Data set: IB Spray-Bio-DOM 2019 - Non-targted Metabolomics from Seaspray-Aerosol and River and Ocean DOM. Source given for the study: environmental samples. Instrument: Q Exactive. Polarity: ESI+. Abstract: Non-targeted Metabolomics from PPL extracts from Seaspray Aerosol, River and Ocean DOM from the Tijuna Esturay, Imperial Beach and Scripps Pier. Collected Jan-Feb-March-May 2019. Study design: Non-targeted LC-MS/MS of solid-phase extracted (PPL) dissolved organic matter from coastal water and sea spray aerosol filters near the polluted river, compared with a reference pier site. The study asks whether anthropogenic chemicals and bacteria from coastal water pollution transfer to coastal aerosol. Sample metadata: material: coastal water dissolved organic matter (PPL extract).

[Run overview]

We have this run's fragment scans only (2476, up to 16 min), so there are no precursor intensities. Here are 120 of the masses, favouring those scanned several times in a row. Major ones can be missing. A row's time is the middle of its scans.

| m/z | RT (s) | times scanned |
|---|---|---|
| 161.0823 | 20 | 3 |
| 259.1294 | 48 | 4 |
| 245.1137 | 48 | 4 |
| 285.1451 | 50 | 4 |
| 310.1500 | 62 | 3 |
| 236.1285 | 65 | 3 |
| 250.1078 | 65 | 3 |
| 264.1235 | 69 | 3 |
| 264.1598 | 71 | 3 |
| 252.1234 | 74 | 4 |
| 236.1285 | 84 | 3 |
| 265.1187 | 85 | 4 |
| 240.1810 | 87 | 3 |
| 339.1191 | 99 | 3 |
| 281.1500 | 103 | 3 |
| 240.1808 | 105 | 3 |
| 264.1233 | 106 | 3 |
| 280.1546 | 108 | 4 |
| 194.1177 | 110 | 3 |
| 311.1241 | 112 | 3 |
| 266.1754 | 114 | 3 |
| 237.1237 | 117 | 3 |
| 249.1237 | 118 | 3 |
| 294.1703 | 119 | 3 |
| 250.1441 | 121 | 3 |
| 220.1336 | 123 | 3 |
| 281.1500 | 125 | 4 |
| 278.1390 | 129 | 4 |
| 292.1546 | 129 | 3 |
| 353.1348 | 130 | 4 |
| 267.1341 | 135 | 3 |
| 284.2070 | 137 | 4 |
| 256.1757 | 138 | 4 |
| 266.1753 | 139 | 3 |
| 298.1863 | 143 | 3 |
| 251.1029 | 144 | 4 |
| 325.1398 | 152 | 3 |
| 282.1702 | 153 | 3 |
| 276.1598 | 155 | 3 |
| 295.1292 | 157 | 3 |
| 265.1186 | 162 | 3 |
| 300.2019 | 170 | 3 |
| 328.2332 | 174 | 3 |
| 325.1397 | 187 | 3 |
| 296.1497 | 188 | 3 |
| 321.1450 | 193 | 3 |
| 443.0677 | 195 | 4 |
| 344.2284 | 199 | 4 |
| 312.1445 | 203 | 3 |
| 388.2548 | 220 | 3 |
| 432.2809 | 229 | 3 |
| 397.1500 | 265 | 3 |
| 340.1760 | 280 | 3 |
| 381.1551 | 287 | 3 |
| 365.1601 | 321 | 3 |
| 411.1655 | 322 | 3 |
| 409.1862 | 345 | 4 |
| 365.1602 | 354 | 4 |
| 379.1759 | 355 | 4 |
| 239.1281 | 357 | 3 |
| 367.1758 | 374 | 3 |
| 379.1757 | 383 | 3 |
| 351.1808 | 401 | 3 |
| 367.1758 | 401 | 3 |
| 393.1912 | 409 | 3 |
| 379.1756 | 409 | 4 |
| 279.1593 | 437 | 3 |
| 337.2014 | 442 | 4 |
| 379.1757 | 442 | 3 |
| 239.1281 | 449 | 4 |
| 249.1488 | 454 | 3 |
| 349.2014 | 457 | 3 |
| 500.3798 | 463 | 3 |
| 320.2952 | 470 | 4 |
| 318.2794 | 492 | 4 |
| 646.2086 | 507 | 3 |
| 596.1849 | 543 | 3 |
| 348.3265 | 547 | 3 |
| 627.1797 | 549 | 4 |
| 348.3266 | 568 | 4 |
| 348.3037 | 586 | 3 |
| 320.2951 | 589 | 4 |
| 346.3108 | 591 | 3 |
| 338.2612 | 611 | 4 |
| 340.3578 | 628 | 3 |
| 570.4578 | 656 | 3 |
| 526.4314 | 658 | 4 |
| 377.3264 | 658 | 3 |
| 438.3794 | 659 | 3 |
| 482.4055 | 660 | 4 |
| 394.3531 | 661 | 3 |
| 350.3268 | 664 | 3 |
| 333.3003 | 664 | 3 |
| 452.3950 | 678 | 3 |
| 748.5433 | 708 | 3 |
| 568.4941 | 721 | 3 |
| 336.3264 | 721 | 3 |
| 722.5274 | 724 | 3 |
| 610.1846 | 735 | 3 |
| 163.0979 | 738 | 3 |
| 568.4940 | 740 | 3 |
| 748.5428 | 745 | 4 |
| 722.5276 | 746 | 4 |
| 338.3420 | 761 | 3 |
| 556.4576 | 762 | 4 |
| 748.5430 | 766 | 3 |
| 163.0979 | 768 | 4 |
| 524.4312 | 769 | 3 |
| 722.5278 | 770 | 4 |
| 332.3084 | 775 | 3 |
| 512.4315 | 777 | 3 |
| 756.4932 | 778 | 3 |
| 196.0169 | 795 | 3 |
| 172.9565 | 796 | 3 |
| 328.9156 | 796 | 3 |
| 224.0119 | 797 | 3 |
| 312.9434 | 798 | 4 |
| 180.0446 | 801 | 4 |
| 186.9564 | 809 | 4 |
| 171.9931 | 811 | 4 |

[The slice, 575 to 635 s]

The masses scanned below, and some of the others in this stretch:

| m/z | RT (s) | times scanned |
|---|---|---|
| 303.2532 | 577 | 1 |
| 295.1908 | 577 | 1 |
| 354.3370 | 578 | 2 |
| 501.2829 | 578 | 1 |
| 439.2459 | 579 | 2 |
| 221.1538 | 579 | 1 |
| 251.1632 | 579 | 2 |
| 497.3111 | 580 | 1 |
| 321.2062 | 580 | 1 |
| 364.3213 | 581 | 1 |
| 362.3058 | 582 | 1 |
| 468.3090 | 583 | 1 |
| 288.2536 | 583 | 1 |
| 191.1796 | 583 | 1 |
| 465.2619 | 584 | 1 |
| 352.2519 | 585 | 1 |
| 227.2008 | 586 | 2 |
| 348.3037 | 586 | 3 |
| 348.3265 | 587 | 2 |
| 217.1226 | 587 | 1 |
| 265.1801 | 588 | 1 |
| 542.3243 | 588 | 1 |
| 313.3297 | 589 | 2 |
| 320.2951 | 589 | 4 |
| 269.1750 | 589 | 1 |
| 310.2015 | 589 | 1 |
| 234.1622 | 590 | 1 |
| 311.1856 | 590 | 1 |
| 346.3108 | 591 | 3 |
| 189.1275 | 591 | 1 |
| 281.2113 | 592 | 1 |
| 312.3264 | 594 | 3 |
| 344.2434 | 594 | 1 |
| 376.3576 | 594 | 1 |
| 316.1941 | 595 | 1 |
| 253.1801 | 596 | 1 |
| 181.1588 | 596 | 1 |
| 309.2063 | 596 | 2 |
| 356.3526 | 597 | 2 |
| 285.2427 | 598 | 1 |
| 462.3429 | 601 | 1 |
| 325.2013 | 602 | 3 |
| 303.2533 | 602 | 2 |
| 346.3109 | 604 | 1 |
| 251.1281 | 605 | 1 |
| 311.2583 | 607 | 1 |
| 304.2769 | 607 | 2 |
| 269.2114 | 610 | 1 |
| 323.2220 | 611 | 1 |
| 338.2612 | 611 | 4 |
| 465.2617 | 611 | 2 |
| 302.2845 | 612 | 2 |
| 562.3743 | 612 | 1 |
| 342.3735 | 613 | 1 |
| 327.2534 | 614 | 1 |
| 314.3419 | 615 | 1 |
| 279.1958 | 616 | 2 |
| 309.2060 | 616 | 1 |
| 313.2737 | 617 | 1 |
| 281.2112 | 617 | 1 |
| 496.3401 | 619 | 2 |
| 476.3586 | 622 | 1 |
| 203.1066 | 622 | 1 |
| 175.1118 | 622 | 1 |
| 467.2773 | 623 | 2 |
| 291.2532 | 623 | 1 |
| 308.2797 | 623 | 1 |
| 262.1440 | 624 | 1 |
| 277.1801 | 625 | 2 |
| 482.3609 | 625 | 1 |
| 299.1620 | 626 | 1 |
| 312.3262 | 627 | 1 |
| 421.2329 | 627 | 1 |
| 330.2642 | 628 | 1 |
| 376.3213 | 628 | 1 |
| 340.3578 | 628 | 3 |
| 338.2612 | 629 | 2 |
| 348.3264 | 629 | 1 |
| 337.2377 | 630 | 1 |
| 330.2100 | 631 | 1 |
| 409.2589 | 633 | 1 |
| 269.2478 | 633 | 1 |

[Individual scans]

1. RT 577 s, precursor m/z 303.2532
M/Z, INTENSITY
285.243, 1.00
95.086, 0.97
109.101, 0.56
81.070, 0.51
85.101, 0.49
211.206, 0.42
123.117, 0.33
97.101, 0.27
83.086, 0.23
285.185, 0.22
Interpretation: Composition C17H35O4+; not identified further. Estimated probability 1.00.
Annotated peaks:
  81.070 C6H9+
  83.086 C6H11+
  85.101 C6H13+
  95.086 C7H11+
  97.101 C7H13+
  109.101 C8H13+
  123.117 C9H15+
  211.206 C14H27O+
  285.243 C17H33O3+

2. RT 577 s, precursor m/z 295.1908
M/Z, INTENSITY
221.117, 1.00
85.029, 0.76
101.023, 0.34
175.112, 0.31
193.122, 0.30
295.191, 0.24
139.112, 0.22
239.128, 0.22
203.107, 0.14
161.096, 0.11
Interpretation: C17H27O4+; most likely C17H26O4 as [M+H]+. No structure assigned. Estimated probability 0.87.
Annotated peaks:
  85.029 C4H5O2+
  101.023 C4H5O3+
  139.112 C9H15O+
  161.096 C11H13O+
  175.112 C12H15O+
  193.122 C12H17O2+
  221.117 C13H17O3+
  239.128 C13H19O4+
  295.191 C17H27O4+ precursor

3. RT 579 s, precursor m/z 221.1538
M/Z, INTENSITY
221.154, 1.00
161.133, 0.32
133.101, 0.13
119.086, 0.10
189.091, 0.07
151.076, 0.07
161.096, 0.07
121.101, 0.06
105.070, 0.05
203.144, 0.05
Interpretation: Composition C14H21O2+; not identified further. Estimated probability 1.00.
Annotated peaks:
  105.070 C8H9+
  119.086 C9H11+
  121.101 C9H13+
  133.101 C10H13+
  151.076 C9H11O2+
  161.096 C11H13O+
  161.133 C12H17+
  203.144 C14H19O+
  221.154 C14H21O2+ precursor

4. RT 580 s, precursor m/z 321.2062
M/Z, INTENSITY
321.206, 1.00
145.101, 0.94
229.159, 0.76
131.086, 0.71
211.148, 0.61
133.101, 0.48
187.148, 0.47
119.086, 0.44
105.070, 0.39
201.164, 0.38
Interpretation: C19H29O4+; most likely C19H28O4 as [M+H]+. No structure assigned. Estimated probability 0.79.
Annotated peaks:
  105.070 C8H9+
  119.086 C9H11+
  131.086 C10H11+
  133.101 C10H13+
  145.101 C11H13+
  187.148 C14H19+
  201.164 C15H21+
  211.148 C16H19+
  229.159 C16H21O+
  321.206 C19H29O4+ precursor

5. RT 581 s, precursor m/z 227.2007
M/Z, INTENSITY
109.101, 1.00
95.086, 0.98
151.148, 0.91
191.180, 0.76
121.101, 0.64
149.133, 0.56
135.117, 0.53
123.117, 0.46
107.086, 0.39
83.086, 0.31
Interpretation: Composition C14H27O2+; not identified further. Estimated probability 1.00.
Annotated peaks:
  83.086 C6H11+
  95.086 C7H11+
  107.086 C8H11+
  109.101 C8H13+
  121.101 C9H13+
  123.117 C9H15+
  149.133 C11H17+
  151.148 C11H19+
  191.180 C14H23+

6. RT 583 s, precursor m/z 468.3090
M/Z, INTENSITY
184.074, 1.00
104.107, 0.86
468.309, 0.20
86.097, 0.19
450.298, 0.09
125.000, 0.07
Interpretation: [M+H]+ of LPC 14:0, C22H46NO7P (rule-based lipid annotation).
Annotated peaks:
  86.097 C5H12N+
  104.107 C5H14NO+
  125.000 C2H6O4P+
  184.074 C5H15NO4P+
  450.298 C22H45NO6P+
  468.309 C22H47NO7P+ precursor

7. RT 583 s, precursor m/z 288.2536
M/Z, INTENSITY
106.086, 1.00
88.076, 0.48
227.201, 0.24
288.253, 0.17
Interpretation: [M+H]+ of C16H33NO3: Lauryl diethanolamide, CCCCCCCCCCCC(=O)N(CCO)CCO, or an isomer much like it. Estimated probability 0.99.
Annotated peaks:
  88.076 C4H10NO+
  106.086 C4H12NO2+
  227.201 C14H27O2+
  288.253 C16H34NO3+ precursor
Ranked candidates for C16H33NO3 [M+H]+:
  16% Lauryl diethanolamide, CCCCCCCCCCCC(=O)N(CCO)CCO
  84% other

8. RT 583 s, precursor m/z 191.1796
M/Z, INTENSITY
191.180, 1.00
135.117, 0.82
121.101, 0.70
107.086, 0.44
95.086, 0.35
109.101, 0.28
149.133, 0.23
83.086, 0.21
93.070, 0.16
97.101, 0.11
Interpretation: Composition C14H23+; not identified further. Estimated probability 1.00.
Annotated peaks:
  83.086 C6H11+
  93.070 C7H9+
  95.086 C7H11+
  97.101 C7H13+
  107.086 C8H11+
  109.101 C8H13+
  121.101 C9H13+
  135.117 C10H15+
  149.133 C11H17+
  191.180 C14H23+ precursor

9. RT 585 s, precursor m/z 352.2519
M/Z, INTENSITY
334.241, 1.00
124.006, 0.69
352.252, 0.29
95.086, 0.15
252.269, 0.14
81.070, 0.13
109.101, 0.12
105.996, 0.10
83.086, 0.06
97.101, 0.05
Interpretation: C17H38NO4S+; most likely C17H37NO4S as [M+H]+. No structure assigned. Estimated probability 0.99.
Annotated peaks:
  81.070 C6H9+
  83.086 C6H11+
  95.086 C7H11+
  97.101 C7H13+
  105.996 C2H4NO2S+
  109.101 C8H13+
  124.006 C2H6NO3S+
  252.269 C17H34N+
  334.241 C17H36NO3S+
  352.252 C17H38NO4S+ precursor

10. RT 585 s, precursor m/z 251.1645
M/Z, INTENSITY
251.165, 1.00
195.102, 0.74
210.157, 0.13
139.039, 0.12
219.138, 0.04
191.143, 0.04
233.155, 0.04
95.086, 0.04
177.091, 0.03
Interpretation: C15H23O3+; most likely C15H22O3 as [M+H]+. No structure assigned. Estimated probability 0.93.
Annotated peaks:
  95.086 C7H11+
  139.039 C7H7O3+
  177.091 C11H13O2+
  191.143 C13H19O+
  195.102 C11H15O3+
  219.138 C14H19O2+
  233.155 C15H21O2+
  251.165 C15H23O3+ precursor

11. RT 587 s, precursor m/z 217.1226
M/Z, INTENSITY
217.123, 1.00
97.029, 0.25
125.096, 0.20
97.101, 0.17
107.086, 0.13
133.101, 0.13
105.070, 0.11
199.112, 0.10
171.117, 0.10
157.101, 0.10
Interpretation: Composition C14H17O2+; not identified further. Estimated probability 1.00.
Annotated peaks:
  97.029 C5H5O2+
  97.101 C7H13+
  105.070 C8H9+
  107.086 C8H11+
  125.096 C8H13O+
  133.101 C10H13+
  157.101 C12H13+
  171.117 C13H15+
  199.112 C14H15O+
  217.123 C14H17O2+ precursor

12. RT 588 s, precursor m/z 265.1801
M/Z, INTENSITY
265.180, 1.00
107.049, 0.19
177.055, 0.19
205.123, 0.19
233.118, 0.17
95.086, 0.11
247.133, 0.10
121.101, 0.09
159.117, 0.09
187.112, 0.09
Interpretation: Composition C16H25O3+; not identified further. Estimated probability 1.00.
Annotated peaks:
  95.086 C7H11+
  107.049 C7H7O+
  121.101 C9H13+
  159.117 C12H15+
  187.112 C13H15O+
  205.123 C13H17O2+
  265.180 C16H25O3+ precursor

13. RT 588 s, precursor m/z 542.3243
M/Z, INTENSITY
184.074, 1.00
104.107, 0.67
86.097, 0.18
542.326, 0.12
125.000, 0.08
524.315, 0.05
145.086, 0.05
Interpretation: lysophosphatidylcholine; LPC 20:5; C28H48NO7P; [M+H]+.
Annotated peaks:
  86.097 C5H12N+
  104.107 C5H14NO+
  125.000 C2H6O4P+
  145.086 C7H13O3+
  184.074 C5H15NO4P+
  524.315 C28H47NO6P+
  542.326 C28H49NO7P+ precursor

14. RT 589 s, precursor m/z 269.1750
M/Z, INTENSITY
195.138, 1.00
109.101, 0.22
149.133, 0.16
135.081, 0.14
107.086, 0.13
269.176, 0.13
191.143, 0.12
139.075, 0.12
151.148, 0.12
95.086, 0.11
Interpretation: Composition C15H25O4+; not identified further. Estimated probability 1.00.
Annotated peaks:
  95.086 C7H11+
  107.086 C8H11+
  109.101 C8H13+
  135.081 C9H11O+
  139.075 C8H11O2+
  149.133 C11H17+
  151.148 C11H19+
  191.143 C13H19O+
  195.138 C12H19O2+
  269.176 C15H25O4+ precursor

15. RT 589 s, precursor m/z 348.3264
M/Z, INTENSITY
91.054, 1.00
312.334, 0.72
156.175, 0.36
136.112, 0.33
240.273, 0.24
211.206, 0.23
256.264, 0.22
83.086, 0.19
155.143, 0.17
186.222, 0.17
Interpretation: Composition C23H42NO+; not identified further. Estimated probability 1.00.
Annotated peaks:
  83.086 C6H11+
  91.054 C7H7+
  136.112 C9H14N+
  155.143 C10H19O+
  156.175 C10H22N+
  186.222 C12H28N+
  211.206 C14H27O+
  256.264 C16H34NO+
Ranked candidates for C23H42NO [M]+:
  5% CCCCCCCCCCCCCC(O)[N+](C)(C)Cc1ccccc1 (in silico)
  3% benzyl-(1-hydroxytetradecan-2-yl)-dimethylazanium, CCCCCCCCCCCCC(CO)[N+](C)(C)Cc1ccccc1
  3% CCCCCCCCCCC(O)CCC[N+](C)(C)Cc1ccccc1 (in silico)
  3% CCCCCCCCCCCCC(O)C[N+](C)(C)Cc1ccccc1 (in silico)
  86% other

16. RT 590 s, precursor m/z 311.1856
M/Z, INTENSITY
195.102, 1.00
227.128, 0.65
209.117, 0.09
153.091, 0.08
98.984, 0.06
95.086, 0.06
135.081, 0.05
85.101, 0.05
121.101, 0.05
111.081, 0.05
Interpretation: Tentative composition C17H27O5+. Estimated probability 0.90.
Annotated peaks:
  85.101 C6H13+
  95.086 C7H11+
  111.081 C7H11O+
  121.101 C9H13+
  135.081 C9H11O+
  153.091 C9H13O2+
  195.102 C11H15O3+
  209.117 C12H17O3+
  227.128 C12H19O4+

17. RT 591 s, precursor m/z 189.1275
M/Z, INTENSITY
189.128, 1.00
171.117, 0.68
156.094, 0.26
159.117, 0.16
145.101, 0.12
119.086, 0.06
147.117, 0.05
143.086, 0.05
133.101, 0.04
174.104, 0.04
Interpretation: Composition C13H17O+; not identified further. Estimated probability 1.00.
Annotated peaks:
  119.086 C9H11+
  133.101 C10H13+
  143.086 C11H11+
  145.101 C11H13+
  147.117 C11H15+
  156.094 C12H12+•
  159.117 C12H15+
  171.117 C13H15+
  189.128 C13H17O+ precursor

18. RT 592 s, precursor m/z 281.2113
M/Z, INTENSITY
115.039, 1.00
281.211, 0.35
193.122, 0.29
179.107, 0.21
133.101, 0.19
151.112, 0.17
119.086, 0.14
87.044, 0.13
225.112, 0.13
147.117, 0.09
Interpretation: Composition C17H29O3+; not identified further. Estimated probability 0.96.
Annotated peaks:
  87.044 C4H7O2+
  115.039 C5H7O3+
  119.086 C9H11+
  133.101 C10H13+
  147.117 C11H15+
  151.112 C10H15O+
  179.107 C11H15O2+
  193.122 C12H17O2+
  281.211 C17H29O3+ precursor

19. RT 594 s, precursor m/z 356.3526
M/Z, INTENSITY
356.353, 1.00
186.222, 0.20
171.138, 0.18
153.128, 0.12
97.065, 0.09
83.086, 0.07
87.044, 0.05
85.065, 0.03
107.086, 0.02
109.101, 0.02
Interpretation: Composition C22H46NO2+; not identified further. Estimated probability 0.99.
Annotated peaks:
  83.086 C6H11+
  85.065 C5H9O+
  87.044 C4H7O2+
  97.065 C6H9O+
  107.086 C8H11+
  109.101 C8H13+
  153.128 C10H17O+
  171.138 C10H19O2+
  186.222 C12H28N+
  356.353 C22H46NO2+ precursor

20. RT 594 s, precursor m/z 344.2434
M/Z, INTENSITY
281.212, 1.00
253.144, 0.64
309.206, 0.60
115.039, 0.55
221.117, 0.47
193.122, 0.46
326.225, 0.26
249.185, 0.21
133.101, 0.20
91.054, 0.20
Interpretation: C18H34NO5+; most likely C18H30O5 as [M+NH4]+. No structure assigned. Estimated probability 0.96.
Annotated peaks:
  91.054 C7H7+
  115.039 C5H7O3+
  133.101 C10H13+
  249.185 C16H25O2+
  281.212 C17H29O3+
  309.206 C18H29O4+

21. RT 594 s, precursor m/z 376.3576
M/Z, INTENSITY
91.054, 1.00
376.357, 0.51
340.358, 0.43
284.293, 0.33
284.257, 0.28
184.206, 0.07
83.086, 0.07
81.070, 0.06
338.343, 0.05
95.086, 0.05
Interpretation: Composition C25H46NO+; not identified further.

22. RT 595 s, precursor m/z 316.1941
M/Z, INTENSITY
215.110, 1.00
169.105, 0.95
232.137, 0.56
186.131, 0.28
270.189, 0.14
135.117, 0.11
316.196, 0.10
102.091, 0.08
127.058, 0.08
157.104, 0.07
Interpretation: C16H30NO3S+; most likely C16H29NO3S as [M+H]+. No structure assigned. Estimated probability 0.94.
Annotated peaks:
  102.091 C5H12NO+
  127.058 C7H11S+
  135.117 C10H15+
  157.104 C9H17S+
  169.105 C10H17S+
  186.131 C10H20NS+
  215.110 C11H19O2S+
  232.137 C11H22NO2S+
  270.189 C15H28NOS+
  316.196 C16H30NO3S+ precursor

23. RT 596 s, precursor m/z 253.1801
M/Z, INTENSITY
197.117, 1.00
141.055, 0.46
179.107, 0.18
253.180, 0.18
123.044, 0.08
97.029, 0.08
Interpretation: C15H25O3+; most likely C15H24O3 as [M+H]+. No structure assigned. Estimated probability 0.93.
Annotated peaks:
  97.029 C5H5O2+
  123.044 C7H7O2+
  141.055 C7H9O3+
  179.107 C11H15O2+
  197.117 C11H17O3+
  253.180 C15H25O3+ precursor
Ranked candidates for C15H24O3 [M+H]+:
  9% 5,7-ditert-butyl-8-oxabicyclo[3.2.1]octane-3,6-dione, CC(C)(C)C1C(=O)C2(C(C)(C)C)CC(=O)CC1O2
  4% CC(C)(C)CC(=O)C=CC=CC(=O)OC(C)(C)C (in silico)
  87% other

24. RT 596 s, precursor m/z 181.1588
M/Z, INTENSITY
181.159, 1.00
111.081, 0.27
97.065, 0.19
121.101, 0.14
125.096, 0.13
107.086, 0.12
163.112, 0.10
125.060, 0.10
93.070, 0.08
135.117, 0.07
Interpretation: C12H21O+; most likely C12H20O as [M+H]+. No structure assigned. Estimated probability 0.85.
Annotated peaks:
  93.070 C7H9+
  97.065 C6H9O+
  107.086 C8H11+
  111.081 C7H11O+
  121.101 C9H13+
  125.096 C8H13O+
  135.117 C10H15+
  181.159 C12H21O+ precursor

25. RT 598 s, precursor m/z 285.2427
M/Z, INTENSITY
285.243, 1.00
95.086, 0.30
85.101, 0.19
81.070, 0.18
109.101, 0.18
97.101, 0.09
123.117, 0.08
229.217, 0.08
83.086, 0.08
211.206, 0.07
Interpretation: Composition C17H33O3+; not identified further. Estimated probability 1.00.
Annotated peaks:
  81.070 C6H9+
  83.086 C6H11+
  85.101 C6H13+
  95.086 C7H11+
  97.101 C7H13+
  109.101 C8H13+
  123.117 C9H15+
  211.206 C14H27O+
  229.217 C14H29O2+
  285.243 C17H33O3+ precursor

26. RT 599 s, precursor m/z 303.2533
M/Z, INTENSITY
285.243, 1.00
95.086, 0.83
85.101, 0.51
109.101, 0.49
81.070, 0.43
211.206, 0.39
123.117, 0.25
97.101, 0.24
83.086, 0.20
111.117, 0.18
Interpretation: A weak lead: MG 14:0, C17H34O4, [M+H]+. Estimated probability 0.63.
Annotated peaks:
  81.070 C6H9+
  83.086 C6H11+
  85.101 C6H13+
  95.086 C7H11+
  97.101 C7H13+
  109.101 C8H13+
  111.117 C8H15+
  123.117 C9H15+
  211.206 C14H27O+
  285.243 C17H33O3+

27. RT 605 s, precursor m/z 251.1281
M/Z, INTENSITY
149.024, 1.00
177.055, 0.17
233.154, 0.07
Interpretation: C14H19O4+; most likely C14H18O4 as [M+H]+. No structure assigned. Estimated probability 0.99.
Annotated peaks:
  149.024 C8H5O3+
  177.055 C10H9O3+

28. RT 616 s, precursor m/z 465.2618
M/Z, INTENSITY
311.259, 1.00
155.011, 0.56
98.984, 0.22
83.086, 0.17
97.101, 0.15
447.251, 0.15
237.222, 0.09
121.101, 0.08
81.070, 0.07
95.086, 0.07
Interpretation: Tentative composition C22H42O8P+. Estimated probability 0.81.
Annotated peaks:
  81.070 C6H9+
  83.086 C6H11+
  95.086 C7H11+
  97.101 C7H13+
  98.984 H4O4P+
  121.101 C9H13+
  155.011 C3H8O5P+
  237.222 C16H29O+
  311.259 C19H35O3+
  447.251 C22H40O7P+

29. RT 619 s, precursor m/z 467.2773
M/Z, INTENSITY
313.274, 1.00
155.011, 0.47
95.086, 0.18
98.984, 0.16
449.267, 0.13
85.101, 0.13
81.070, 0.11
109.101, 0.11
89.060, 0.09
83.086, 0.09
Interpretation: Tentative composition C22H44O8P+. Estimated probability 0.81.
Annotated peaks:
  81.070 C6H9+
  83.086 C6H11+
  85.101 C6H13+
  89.060 C4H9O2+
  95.086 C7H11+
  98.984 H4O4P+
  109.101 C8H13+
  155.011 C3H8O5P+
  313.274 C19H37O3+
  449.267 C22H42O7P+

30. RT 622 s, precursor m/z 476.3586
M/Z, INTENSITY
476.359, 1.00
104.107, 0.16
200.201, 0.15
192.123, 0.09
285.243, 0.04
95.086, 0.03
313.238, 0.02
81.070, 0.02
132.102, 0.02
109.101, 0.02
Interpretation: Tentative composition C25H50NO7+. Estimated probability 0.61.
Annotated peaks:
  81.070 C6H9+
  95.086 C7H11+
  104.107 C5H14NO+
  109.101 C8H13+
  132.102 C6H14NO2+
  192.123 C8H18NO4+
  200.201 C12H26NO+
  285.243 C17H33O3+
  313.238 C18H33O4+
  476.359 C25H50NO7+ precursor
Ranked candidates for C25H49NO7 [M+H]+:
  15% CCCCCCCCCCCCCC(=O)OCC(O)COCC(OCC[N+](C)(C)C)C(=O)[O-] (in silico)
  85% other

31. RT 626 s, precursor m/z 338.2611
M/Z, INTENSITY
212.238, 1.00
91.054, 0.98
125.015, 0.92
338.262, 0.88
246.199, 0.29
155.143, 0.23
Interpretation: C21H37ClN+; most likely C21H37ClN as [M]+. No structure assigned. Estimated probability 0.80. Likely class: Benzene and substituted derivatives.
Annotated peaks:
  91.054 C7H7+
  125.015 C7H6Cl+
  212.238 C14H30N+
  246.199 C14H29ClN+
  338.262 C21H37ClN+ precursor

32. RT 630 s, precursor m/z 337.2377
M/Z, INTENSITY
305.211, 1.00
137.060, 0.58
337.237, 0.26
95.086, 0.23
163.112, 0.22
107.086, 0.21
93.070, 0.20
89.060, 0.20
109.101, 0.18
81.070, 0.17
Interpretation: Composition C20H33O4+; not identified further. Estimated probability 1.00.
Annotated peaks:
  81.070 C6H9+
  93.070 C7H9+
  95.086 C7H11+
  107.086 C8H11+
  109.101 C8H13+
  137.060 C8H9O2+
  163.112 C11H15O+
  305.211 C19H29O3+
  337.237 C20H33O4+ precursor

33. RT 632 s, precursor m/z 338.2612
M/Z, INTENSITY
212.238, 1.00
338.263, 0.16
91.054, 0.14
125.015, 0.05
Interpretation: C21H37ClN+; most likely C21H37ClN as [M]+. No structure assigned. Estimated probability 0.72. Likely class: Benzene and substituted derivatives.
Annotated peaks:
  91.054 C7H7+
  125.015 C7H6Cl+
  212.238 C14H30N+
  338.263 C21H37ClN+ precursor
Ranked candidates for C21H37ClN [M]+:
  24% [chloro(phenyl)methyl]-dodecyl-dimethylazanium, CCCCCCCCCCCC[N+](C)(C)C(Cl)c1ccccc1
  20% benzyl-(chloromethyl)-dodecyl-methylazanium, CCCCCCCCCCCC[N+](C)(CCl)Cc1ccccc1
  3% CCCCCCCCCCC(Cl)C[N+](C)(C)Cc1ccccc1 (in silico)
  53% other

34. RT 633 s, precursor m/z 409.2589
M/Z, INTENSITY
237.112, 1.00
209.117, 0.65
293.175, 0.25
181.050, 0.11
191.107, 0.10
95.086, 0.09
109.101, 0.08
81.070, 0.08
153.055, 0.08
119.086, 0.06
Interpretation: Tentative composition C23H37O6+. Estimated probability 0.88.
Annotated peaks:
  81.070 C6H9+
  95.086 C7H11+
  109.101 C8H13+
  119.086 C9H11+
  153.055 C8H9O3+
  181.050 C9H9O4+
  191.107 C12H15O2+
  209.117 C12H17O3+
  237.112 C13H17O4+
  293.175 C17H25O4+

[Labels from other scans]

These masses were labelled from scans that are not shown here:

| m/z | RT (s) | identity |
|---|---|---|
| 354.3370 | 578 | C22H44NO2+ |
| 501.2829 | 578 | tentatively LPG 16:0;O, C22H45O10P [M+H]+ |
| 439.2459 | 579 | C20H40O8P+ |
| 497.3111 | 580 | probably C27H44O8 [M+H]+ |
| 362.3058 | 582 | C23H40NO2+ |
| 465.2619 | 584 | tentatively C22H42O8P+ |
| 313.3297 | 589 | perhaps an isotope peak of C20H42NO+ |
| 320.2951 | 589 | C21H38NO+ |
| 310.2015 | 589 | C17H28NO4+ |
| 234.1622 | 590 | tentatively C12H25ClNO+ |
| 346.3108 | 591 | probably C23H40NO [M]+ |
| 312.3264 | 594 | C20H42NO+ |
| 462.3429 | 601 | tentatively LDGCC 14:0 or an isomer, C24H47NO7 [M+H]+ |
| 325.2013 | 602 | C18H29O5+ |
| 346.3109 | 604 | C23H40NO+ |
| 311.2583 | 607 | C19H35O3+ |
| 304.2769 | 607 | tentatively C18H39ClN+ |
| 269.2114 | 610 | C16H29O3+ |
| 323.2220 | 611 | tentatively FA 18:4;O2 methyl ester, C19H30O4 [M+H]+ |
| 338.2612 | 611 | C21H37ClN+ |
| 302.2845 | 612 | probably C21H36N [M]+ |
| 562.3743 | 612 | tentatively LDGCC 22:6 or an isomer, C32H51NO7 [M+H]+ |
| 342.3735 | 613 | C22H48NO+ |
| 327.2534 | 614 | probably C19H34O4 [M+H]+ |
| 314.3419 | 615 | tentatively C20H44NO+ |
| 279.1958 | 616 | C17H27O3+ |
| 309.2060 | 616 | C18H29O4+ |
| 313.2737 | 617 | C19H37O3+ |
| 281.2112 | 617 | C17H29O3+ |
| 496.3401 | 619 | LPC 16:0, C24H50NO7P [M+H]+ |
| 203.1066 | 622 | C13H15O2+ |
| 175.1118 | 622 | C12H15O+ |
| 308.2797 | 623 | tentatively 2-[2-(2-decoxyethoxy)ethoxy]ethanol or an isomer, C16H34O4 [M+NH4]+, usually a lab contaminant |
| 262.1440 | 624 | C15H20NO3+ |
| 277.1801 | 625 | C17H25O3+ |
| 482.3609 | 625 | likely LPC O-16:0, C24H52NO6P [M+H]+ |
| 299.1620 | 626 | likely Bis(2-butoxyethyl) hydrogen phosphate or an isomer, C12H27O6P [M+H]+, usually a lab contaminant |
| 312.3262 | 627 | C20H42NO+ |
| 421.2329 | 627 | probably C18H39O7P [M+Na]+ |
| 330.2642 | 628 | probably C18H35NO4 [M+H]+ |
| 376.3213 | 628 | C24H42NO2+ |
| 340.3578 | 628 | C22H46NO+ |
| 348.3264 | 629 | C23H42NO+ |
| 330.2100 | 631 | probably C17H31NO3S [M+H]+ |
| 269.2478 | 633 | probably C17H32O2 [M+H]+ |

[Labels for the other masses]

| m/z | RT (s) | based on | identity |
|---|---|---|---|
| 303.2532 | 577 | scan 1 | C17H35O4+ |
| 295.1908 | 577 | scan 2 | probably C17H26O4 [M+H]+ |
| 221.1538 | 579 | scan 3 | C14H21O2+ |
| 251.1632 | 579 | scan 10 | probably C15H22O3 [M+H]+ |
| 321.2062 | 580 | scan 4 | probably C19H28O4 [M+H]+ |
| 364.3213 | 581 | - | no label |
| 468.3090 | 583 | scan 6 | LPC 14:0, C22H46NO7P [M+H]+ |
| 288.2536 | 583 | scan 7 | Lauryl diethanolamide or an isomer, C16H33NO3 [M+H]+, usually a lab contaminant |
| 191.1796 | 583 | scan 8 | C14H23+ |
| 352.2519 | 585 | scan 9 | probably C17H37NO4S [M+H]+ |
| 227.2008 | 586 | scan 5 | C14H27O2+ |
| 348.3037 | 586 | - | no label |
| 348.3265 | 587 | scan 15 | C23H42NO+ |
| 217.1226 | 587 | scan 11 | C14H17O2+ |
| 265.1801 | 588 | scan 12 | C16H25O3+ |
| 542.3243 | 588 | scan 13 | LPC 20:5, C28H48NO7P [M+H]+ |
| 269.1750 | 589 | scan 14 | C15H25O4+ |
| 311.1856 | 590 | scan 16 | tentatively C17H27O5+ |
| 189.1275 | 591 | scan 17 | C13H17O+ |
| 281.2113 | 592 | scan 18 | C17H29O3+ |
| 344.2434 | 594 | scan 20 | probably C18H30O5 [M+NH4]+ |
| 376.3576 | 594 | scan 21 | probably C25H46NO+ |
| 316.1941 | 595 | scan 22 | probably C16H29NO3S [M+H]+ |
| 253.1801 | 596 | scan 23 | probably C15H24O3 [M+H]+ |
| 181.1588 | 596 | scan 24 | probably C12H20O [M+H]+ |
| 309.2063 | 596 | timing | probably [M+H-H2O]+ of the molecule that gives 344.2434 (C18H30O5) |
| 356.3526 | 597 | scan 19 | C22H46NO2+ |
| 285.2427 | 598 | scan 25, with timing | probably [M+H-H2O]+ of the molecule that gives 303.2533 (tentatively MG 14:0) |
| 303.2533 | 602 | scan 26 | tentatively MG 14:0, C17H34O4 [M+H]+ |
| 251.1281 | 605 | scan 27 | probably C14H18O4 [M+H]+ |
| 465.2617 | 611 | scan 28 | tentatively C22H42O8P+ |
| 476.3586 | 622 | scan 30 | tentatively C25H50NO7+ |
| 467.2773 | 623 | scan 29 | tentatively C22H44O8P+ |
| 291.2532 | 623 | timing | probably [M+H]+ of the molecule that gives 308.2797 (tentatively 2-[2-(2-decoxyethoxy)ethoxy]ethanol or an isomer), usually a lab contaminant |
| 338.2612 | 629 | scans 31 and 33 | probably C21H37ClN [M]+ |
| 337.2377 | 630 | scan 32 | C20H33O4+ |
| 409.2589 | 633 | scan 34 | tentatively C23H37O6+ |

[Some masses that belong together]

- At 594 s, 2 masses probably come from one molecule, C18H30O5: 344.2434 [M+NH4]+ and 309.2063 [M+H-H2O]+.
- At 602 s, 2 masses probably come from one molecule, tentatively MG 14:0 (C17H34O4): 303.2533 [M+H]+ and 285.2427 [M+H-H2O]+.
- At 623 s, 2 masses probably come from one molecule, tentatively 2-[2-(2-decoxyethoxy)ethoxy]ethanol or an isomer (C16H34O4), usually a lab contaminant: 308.2797 [M+NH4]+ and 291.2532 [M+H]+.